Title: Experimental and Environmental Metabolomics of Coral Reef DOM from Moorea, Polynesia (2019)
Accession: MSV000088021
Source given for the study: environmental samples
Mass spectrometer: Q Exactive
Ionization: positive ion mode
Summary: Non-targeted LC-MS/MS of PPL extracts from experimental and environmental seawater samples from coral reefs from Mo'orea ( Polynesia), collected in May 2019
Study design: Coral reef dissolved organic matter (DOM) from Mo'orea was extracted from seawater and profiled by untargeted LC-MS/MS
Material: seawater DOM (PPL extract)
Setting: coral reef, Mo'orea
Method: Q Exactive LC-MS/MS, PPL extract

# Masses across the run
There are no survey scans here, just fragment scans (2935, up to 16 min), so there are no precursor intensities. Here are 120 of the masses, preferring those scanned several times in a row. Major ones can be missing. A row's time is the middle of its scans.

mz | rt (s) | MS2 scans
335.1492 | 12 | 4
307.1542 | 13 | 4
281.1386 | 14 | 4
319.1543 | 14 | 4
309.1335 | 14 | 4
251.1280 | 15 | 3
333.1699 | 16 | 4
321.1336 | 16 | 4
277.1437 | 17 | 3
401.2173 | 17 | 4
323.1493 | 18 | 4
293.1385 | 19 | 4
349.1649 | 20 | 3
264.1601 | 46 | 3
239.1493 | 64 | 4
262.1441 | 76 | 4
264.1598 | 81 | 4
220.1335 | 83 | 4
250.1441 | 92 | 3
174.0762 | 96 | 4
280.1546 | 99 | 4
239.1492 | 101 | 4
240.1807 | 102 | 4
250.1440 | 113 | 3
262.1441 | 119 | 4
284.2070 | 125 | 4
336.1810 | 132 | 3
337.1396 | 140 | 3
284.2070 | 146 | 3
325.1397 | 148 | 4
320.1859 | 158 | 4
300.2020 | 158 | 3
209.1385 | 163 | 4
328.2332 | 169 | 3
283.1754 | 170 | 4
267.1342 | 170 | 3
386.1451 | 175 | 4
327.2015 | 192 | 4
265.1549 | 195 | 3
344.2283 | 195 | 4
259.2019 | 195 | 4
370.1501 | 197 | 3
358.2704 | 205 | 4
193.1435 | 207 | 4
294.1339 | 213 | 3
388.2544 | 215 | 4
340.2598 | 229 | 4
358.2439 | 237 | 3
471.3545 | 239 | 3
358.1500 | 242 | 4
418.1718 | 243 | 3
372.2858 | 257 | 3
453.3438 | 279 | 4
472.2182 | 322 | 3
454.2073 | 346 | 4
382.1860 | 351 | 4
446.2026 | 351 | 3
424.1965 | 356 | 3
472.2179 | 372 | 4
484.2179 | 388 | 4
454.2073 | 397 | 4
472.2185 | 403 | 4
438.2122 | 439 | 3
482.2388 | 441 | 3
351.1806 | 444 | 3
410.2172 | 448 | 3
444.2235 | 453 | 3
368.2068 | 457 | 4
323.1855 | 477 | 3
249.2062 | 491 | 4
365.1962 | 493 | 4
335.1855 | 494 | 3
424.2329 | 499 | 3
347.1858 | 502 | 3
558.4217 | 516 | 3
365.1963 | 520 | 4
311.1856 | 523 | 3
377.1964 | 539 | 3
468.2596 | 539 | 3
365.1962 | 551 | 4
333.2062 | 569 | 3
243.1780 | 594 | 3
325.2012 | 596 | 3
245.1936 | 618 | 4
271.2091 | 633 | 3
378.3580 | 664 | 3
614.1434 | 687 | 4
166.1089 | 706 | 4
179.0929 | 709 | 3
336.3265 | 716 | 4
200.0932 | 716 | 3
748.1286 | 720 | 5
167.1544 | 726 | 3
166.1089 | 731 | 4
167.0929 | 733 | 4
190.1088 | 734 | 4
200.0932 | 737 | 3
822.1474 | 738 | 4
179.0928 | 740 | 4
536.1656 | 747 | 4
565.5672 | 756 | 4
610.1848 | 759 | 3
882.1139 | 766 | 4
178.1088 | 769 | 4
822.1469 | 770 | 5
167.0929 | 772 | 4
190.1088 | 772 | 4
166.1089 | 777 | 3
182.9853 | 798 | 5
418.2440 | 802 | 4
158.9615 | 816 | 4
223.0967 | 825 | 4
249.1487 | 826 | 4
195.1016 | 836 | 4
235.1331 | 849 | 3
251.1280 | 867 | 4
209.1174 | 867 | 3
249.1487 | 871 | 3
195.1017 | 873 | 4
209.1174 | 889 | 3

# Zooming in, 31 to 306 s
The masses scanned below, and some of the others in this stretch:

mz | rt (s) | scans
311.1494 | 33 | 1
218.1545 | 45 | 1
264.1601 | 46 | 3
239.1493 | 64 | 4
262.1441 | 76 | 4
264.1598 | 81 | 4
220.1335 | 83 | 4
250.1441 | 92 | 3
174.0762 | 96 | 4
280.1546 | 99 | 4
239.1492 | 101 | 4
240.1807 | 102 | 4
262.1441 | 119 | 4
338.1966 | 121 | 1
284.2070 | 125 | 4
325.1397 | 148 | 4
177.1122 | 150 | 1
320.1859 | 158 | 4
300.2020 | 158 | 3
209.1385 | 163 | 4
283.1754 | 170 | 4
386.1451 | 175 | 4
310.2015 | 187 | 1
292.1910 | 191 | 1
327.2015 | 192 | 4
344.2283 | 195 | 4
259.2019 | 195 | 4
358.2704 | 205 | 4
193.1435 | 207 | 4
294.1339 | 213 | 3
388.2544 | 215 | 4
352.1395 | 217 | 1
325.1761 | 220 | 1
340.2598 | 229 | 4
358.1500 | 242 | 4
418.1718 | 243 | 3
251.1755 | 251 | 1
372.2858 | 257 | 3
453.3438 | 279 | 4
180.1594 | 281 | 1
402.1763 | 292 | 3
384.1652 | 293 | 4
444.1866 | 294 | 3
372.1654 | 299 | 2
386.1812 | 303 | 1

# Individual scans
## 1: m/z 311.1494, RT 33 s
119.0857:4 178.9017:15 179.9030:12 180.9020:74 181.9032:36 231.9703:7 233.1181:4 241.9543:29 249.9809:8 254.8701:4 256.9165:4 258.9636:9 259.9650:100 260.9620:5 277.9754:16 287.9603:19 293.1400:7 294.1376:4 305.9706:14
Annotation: The ion is C16H23O6+. This scan alone may not settle the call. Much of the strong signal is not assigned to this ion.

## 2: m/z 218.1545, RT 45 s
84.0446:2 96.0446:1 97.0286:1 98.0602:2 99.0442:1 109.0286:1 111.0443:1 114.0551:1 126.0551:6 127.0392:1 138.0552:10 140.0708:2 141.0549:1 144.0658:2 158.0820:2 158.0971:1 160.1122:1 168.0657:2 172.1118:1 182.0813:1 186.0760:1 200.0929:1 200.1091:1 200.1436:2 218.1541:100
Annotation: Best ion formula, uncertain: C14H20NO+. Another ion of the same compound would help confirm this.

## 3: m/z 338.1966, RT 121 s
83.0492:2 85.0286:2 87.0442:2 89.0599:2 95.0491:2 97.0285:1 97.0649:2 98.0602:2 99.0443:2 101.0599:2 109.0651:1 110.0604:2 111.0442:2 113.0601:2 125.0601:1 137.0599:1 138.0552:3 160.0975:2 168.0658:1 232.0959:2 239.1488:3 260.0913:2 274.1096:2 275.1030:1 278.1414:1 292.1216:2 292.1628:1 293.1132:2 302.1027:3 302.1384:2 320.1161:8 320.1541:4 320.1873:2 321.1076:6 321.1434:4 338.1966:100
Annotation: Best ion formula, uncertain: C18H28NO5+. Another ion of the same compound would help confirm this.

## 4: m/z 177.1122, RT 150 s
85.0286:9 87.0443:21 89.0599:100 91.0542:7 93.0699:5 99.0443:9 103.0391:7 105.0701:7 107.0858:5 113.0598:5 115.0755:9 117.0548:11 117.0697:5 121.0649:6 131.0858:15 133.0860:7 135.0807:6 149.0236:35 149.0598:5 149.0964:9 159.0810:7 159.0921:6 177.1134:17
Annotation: The ion is C8H17O4+. Confidence 1.00.
Peaks:
- 177.1134 = precursor
- 133.0860 = C6H13O3+ (loss of C2H4O)
- 117.0548 = C5H9O3+ (loss of C3H8O)
- 115.0755 = C6H11O2+ (loss of C2H6O2)
- 113.0598 = C6H9O2+
- 105.0701 = C8H9+
- 103.0391 = C4H7O3+ (loss of C4H10O)
- 99.0443 = C5H7O2+
- 93.0699 = C7H9+
- 91.0542 = C7H7+
- 89.0599 = C4H9O2+ (loss of C4H8O2)
- 87.0443 = C4H7O2+ (loss of C4H10O2)
- 85.0286 = C4H5O2+

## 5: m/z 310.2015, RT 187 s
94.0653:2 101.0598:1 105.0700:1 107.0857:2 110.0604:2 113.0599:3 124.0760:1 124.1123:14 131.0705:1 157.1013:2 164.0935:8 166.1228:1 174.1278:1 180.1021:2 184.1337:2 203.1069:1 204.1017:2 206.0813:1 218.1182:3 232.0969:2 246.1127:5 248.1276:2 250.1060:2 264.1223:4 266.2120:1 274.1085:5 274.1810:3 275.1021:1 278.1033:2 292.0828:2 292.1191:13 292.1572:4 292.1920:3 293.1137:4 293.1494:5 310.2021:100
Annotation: Best ion formula, uncertain: C17H28NO4+.

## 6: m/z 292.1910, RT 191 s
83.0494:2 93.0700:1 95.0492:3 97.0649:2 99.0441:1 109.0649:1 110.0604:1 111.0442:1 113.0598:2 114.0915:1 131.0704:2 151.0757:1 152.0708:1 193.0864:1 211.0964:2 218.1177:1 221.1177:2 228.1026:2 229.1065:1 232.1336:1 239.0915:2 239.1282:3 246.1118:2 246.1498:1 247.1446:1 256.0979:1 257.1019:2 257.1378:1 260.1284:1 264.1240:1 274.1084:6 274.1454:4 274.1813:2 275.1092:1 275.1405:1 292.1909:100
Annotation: Best ion formula, uncertain: C17H26NO3+. This scan alone may not settle the call.

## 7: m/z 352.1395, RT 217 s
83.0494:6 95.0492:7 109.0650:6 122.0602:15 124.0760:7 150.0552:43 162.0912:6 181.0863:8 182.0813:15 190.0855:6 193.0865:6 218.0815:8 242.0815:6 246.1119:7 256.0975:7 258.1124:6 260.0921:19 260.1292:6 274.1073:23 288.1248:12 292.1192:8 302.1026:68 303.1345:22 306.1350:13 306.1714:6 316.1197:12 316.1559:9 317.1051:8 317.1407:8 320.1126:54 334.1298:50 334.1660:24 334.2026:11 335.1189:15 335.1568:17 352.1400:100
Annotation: Ion C17H22NO7+, likely [M+H]+ of C17H21NO7; structure open. Confidence 0.86.
Peaks:
- 352.1400 = precursor
- 334.1298 = C17H20NO6+ (loss of H2O)
- 320.1126 = C16H18NO6+ (loss of CH4O)
- 306.1350 = C16H20NO5+ (loss of CH2O2)
- 302.1026 = C16H16NO5+
- 292.1192 = C15H18NO5+ (loss of C2H4O2)
- 274.1073 = C15H16NO4+ (loss of C2H6O3)
- 260.1292 = C15H18NO3+ (loss of C2H4O4)
- 260.0921 = C14H14NO4+ (loss of C3H8O3)
- 258.1124 = C15H16NO3+ (loss of C2H6O4)
- 256.0975 = C15H14NO3+
- 246.1119 = C14H16NO3+
- 242.0815 = C14H12NO3+
- 218.0815 = C12H12NO3+
- 193.0865 = C11H13O3+
- 182.0813 = C9H12NO3+
- 181.0863 = C10H13O3+
- 162.0912 = C10H12NO+
- 150.0552 = C8H8NO2+
- 124.0760 = C7H10NO+
- 122.0602 = C7H8NO+
- 109.0650 = C7H9O+
- 95.0492 = C6H7O+
- 83.0494 = C5H7O+

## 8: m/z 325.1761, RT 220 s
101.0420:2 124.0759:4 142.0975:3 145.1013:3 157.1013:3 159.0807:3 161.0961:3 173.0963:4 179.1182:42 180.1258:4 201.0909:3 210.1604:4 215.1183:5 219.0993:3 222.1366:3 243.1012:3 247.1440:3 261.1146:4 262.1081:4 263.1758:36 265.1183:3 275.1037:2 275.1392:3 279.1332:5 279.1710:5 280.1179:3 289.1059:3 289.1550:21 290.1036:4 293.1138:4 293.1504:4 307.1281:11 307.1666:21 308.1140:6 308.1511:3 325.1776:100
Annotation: The ion is C16H25N2O5+. Confidence 0.91.
Peaks:
- 325.1776 = precursor
- 307.1666 = C16H23N2O4+ (loss of H2O)
- 293.1504 = C15H21N2O4+ (loss of CH4O)
- 289.1550 = C16H21N2O3+ (loss of 2 H2O)
- 280.1179 = C14H18NO5+ (loss of C2H7N)
- 279.1710 = C15H23N2O3+ (loss of CH2O2)
- 275.1392 = C15H19N2O3+
- 265.1183 = C13H17N2O4+ (loss of C3H8O)
- 263.1758 = C15H23N2O2+ (loss of CH2O3)
- 262.1081 = C14H16NO4+
- 247.1440 = C14H19N2O2+ (loss of C2H6O3)
- 243.1012 = C15H15O3+
- 215.1183 = C13H15N2O+
- 201.0909 = C13H13O2+
- 179.1182 = C10H15N2O+
- 173.0963 = C12H13O+
- 161.0961 = C11H13O+
- 159.0807 = C11H11O+
- 157.1013 = C12H13+
- 145.1013 = C11H13+
- 124.0759 = C7H10NO+

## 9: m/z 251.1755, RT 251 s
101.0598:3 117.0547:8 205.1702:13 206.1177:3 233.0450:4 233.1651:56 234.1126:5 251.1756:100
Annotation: Ion C14H23N2O2+, likely [M+H]+ of C14H22N2O2; structure open. Confidence 0.70.
Peaks:
- 251.1756 = precursor
- 233.1651 = C14H21N2O+ (loss of H2O)
- 206.1177 = C12H16NO2+ (loss of C2H7N)
- 205.1702 = C13H21N2+ (loss of CH2O2)
- 101.0598 = C5H9O2+

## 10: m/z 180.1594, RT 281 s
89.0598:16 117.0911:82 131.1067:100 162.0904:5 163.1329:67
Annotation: Ion C8H22NO3+, likely [M+NH4]+ of C8H18O3; structure open. Confidence 0.92.
Peaks:
- 163.1329 = C8H19O3+ (loss of NH3)
- 131.1067 = C7H15O2+
- 117.0911 = C6H13O2+
- 89.0598 = C4H9O2+

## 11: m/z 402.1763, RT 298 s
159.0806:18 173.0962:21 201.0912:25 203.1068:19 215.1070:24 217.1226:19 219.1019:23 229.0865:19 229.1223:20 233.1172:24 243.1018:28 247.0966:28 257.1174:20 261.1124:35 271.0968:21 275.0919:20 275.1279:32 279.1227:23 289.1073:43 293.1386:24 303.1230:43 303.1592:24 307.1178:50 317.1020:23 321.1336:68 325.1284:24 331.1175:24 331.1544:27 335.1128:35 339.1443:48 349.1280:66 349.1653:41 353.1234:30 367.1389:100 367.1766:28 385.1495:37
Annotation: Ion C18H28NO9+, likely [M+NH4]+ of C18H24O9; structure open. Confidence 0.99.
Peaks:
- 385.1495 = C18H25O9+ (loss of NH3)
- 367.1389 = C18H23O8+ (loss of H2O + NH3)
- 353.1234 = C17H21O8+
- 349.1280 = C18H21O7+ (loss of 2 H2O + NH3)
- 339.1443 = C17H23O7+ (loss of CH5NO2)
- 335.1128 = C17H19O7+
- 331.1175 = C18H19O6+
- 325.1284 = C16H21O7+ (loss of C2H7NO2)
- 321.1336 = C17H21O6+
- 317.1020 = C17H17O6+
- 307.1178 = C16H19O6+
- 303.1230 = C17H19O5+
- 293.1386 = C16H21O5+
- 289.1073 = C16H17O5+
- 279.1227 = C15H19O5+
- 275.1279 = C16H19O4+
- 275.0919 = C15H15O5+
- 271.0968 = C16H15O4+
- 261.1124 = C15H17O4+
- 257.1174 = C16H17O3+
- 243.1018 = C15H15O3+
- 233.1172 = C14H17O3+
- 229.1223 = C15H17O2+
- 219.1019 = C13H15O3+
- 217.1226 = C14H17O2+
- 215.1070 = C14H15O2+
- 203.1068 = C13H15O2+
- 201.0912 = C13H13O2+
- 173.0962 = C12H13O+
- 159.0806 = C11H11O+

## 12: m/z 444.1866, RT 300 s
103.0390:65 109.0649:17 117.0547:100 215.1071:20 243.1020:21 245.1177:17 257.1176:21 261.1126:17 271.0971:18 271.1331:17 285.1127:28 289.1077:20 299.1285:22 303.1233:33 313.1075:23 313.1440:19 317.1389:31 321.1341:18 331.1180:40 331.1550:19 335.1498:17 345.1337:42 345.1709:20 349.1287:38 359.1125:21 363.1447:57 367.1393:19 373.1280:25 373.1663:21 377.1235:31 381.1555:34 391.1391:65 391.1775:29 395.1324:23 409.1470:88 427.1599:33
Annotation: Ion C20H30NO10+, likely [M+NH4]+ of C20H26O10; structure open. Confidence 0.98.
Peaks:
- 427.1599 = C20H27O10+ (loss of NH3)
- 391.1391 = C20H23O8+ (loss of 2 H2O + NH3)
- 381.1555 = C19H25O8+ (loss of CH5NO2)
- 377.1235 = C19H21O8+
- 373.1280 = C20H21O7+
- 367.1393 = C18H23O8+ (loss of C2H7NO2)
- 363.1447 = C19H23O7+
- 359.1125 = C19H19O7+
- 349.1287 = C18H21O7+
- 345.1337 = C19H21O6+
- 335.1498 = C18H23O6+
- 331.1550 = C19H23O5+
- 331.1180 = C18H19O6+
- 321.1341 = C17H21O6+
- 317.1389 = C18H21O5+
- 313.1440 = C19H21O4+
- 313.1075 = C18H17O5+
- 303.1233 = C17H19O5+
- 299.1285 = C18H19O4+
- 285.1127 = C17H17O4+
- 271.1331 = C17H19O3+
- 261.1126 = C15H17O4+
- 245.1177 = C15H17O3+
- 243.1020 = C15H15O3+
- 215.1071 = C14H15O2+
- 117.0547 = C5H9O3+
- 109.0649 = C7H9O+
- 103.0390 = C4H7O3+

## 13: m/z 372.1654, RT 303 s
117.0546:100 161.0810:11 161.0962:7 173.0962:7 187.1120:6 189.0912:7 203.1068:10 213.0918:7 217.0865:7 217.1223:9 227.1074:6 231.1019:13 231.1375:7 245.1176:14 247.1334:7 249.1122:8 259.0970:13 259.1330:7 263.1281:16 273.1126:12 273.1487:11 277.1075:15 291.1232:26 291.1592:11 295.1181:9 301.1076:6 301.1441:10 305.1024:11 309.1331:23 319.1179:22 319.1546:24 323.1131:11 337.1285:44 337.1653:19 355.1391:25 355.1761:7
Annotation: Ion C17H26NO8+, likely [M+NH4]+ of C17H22O8; structure open. Confidence 0.95.
Peaks:
- 355.1391 = C17H23O8+ (loss of NH3)
- 337.1285 = C17H21O7+ (loss of H2O + NH3)
- 323.1131 = C16H19O7+
- 319.1179 = C17H19O6+ (loss of 2 H2O + NH3)
- 309.1331 = C16H21O6+ (loss of CH5NO2)
- 305.1024 = C16H17O6+
- 301.1076 = C17H17O5+
- 295.1181 = C15H19O6+ (loss of C2H7NO2)
- 291.1232 = C16H19O5+
- 277.1075 = C15H17O5+
- 273.1126 = C16H17O4+
- 263.1281 = C15H19O4+
- 259.1330 = C16H19O3+
- 259.0970 = C15H15O4+
- 249.1122 = C14H17O4+
- 247.1334 = C15H19O3+
- 245.1176 = C15H17O3+
- 231.1375 = C15H19O2+
- 231.1019 = C14H15O3+
- 227.1074 = C15H15O2+
- 217.1223 = C14H17O2+
- 213.0918 = C14H13O2+
- 203.1068 = C13H15O2+
- 189.0912 = C12H13O2+
- 187.1120 = C13H15O+
- 173.0962 = C12H13O+
- 161.0962 = C11H13O+
- 161.0810 = C7H13O4+
- 117.0546 = C5H9O3+

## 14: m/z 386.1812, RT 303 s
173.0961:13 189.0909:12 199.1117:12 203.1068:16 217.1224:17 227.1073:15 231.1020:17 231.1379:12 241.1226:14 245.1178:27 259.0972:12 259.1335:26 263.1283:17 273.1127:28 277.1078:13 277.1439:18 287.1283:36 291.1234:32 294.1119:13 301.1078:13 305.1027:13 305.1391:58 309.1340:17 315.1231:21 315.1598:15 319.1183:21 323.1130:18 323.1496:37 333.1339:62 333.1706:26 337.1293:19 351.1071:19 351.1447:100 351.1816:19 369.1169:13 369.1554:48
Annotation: Ion C18H28NO8+, likely [M+NH4]+ of C18H24O8; structure open. Confidence 0.98.
Peaks:
- 369.1554 = C18H25O8+ (loss of NH3)
- 351.1447 = C18H23O7+ (loss of H2O + NH3)
- 337.1293 = C17H21O7+
- 333.1339 = C18H21O6+ (loss of 2 H2O + NH3)
- 323.1496 = C17H23O6+ (loss of CH5NO2)
- 323.1130 = C16H19O7+
- 319.1183 = C17H19O6+
- 315.1231 = C18H19O5+
- 309.1340 = C16H21O6+ (loss of C2H7NO2)
- 305.1391 = C17H21O5+
- 305.1027 = C16H17O6+
- 301.1078 = C17H17O5+
- 291.1234 = C16H19O5+
- 287.1283 = C17H19O4+
- 277.1439 = C16H21O4+
- 277.1078 = C15H17O5+
- 273.1127 = C16H17O4+
- 263.1283 = C15H19O4+
- 259.1335 = C16H19O3+
- 259.0972 = C15H15O4+
- 245.1178 = C15H17O3+
- 241.1226 = C16H17O2+
- 231.1379 = C15H19O2+
- 227.1073 = C15H15O2+
- 217.1224 = C14H17O2+
- 203.1068 = C13H15O2+
- 199.1117 = C14H15O+
- 189.0909 = C12H13O2+
- 173.0961 = C12H13O+

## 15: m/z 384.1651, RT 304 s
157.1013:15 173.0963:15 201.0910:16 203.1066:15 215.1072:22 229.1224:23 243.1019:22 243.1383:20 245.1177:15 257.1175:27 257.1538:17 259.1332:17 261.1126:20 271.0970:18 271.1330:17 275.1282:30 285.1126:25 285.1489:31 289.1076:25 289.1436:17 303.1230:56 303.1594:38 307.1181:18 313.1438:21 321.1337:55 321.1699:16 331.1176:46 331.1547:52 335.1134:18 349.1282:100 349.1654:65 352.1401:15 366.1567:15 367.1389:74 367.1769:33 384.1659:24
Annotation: Ion C18H26NO8+, likely [M+NH4]+ of C18H22O8; structure open. Confidence 0.98.
Peaks:
- 384.1659 = precursor
- 367.1389 = C18H23O8+ (loss of NH3)
- 352.1401 = C17H22NO7+ (loss of CH4O)
- 349.1282 = C18H21O7+ (loss of H2O + NH3)
- 335.1134 = C17H19O7+
- 331.1176 = C18H19O6+ (loss of 2 H2O + NH3)
- 321.1337 = C17H21O6+ (loss of CH5NO2)
- 307.1181 = C16H19O6+ (loss of C2H7NO2)
- 303.1230 = C17H19O5+
- 289.1436 = C17H21O4+ (loss of CH5NO4)
- 289.1076 = C16H17O5+
- 285.1126 = C17H17O4+
- 275.1282 = C16H19O4+
- 271.1330 = C17H19O3+
- 271.0970 = C16H15O4+
- 261.1126 = C15H17O4+
- 259.1332 = C16H19O3+
- 257.1538 = C17H21O2+
- 257.1175 = C16H17O3+
- 245.1177 = C15H17O3+
- 243.1383 = C16H19O2+
- 243.1019 = C15H15O3+
- 229.1224 = C15H17O2+
- 215.1072 = C14H15O2+
- 203.1066 = C13H15O2+
- 201.0910 = C13H13O2+
- 173.0963 = C12H13O+
- 157.1013 = C12H13+

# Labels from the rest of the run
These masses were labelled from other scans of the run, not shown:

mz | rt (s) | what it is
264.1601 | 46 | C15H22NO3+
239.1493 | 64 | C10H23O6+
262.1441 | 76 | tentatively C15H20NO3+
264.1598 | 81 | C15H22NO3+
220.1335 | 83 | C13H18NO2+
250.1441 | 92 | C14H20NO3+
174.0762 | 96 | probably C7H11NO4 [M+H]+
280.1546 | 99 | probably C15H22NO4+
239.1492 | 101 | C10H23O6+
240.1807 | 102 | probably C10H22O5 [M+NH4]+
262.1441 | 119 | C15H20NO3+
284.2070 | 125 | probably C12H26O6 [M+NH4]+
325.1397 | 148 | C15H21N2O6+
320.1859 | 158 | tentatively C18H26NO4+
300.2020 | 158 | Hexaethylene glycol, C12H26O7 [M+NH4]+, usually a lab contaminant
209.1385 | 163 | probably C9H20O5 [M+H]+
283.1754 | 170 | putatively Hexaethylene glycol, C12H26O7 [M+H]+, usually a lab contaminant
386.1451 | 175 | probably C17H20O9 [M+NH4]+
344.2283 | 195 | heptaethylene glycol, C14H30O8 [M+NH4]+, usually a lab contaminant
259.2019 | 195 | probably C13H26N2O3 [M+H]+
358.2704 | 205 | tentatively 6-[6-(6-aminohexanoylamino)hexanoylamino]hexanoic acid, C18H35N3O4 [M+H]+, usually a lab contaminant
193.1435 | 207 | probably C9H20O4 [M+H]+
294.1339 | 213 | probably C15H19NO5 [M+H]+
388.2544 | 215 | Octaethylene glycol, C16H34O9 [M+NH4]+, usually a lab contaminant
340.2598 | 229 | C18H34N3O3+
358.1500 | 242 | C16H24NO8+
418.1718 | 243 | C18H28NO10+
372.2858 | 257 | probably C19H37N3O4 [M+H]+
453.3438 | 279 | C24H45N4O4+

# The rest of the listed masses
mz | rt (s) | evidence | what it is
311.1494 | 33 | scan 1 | probably C16H23O6+ (the spectrum may be mixed)
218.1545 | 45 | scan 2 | tentatively C14H20NO+
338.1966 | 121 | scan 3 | tentatively C18H28NO5+
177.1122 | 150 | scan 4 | C8H17O4+
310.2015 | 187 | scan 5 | tentatively C17H28NO4+
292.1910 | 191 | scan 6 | tentatively C17H26NO3+
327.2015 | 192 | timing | probably [M+H]+ of the molecule that gives 344.2283 (heptaethylene glycol), usually a lab contaminant
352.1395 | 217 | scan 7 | probably C17H21NO7 [M+H]+
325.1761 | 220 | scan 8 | C16H25N2O5+
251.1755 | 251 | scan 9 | probably C14H22N2O2 [M+H]+
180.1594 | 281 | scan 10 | probably C8H18O3 [M+NH4]+
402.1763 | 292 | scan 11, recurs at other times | probably C18H24O9 [M+NH4]+ (perhaps background, or a peak's tail)
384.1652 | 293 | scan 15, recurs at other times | probably C18H22O8 [M+NH4]+ (perhaps background, or a peak's tail)
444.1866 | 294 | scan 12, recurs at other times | probably C20H26O10 [M+NH4]+ (perhaps background, or a peak's tail)
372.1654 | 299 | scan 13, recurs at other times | probably C17H22O8 [M+NH4]+ (perhaps background, or a peak's tail)
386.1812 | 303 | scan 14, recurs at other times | probably C18H24O8 [M+NH4]+ (perhaps background, or a peak's tail)

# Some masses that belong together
- At 195 s, 2 masses probably come from one molecule, heptaethylene glycol (C14H30O8), usually a lab contaminant: 344.2283 [M+NH4]+ and 327.2015 [M+H]+.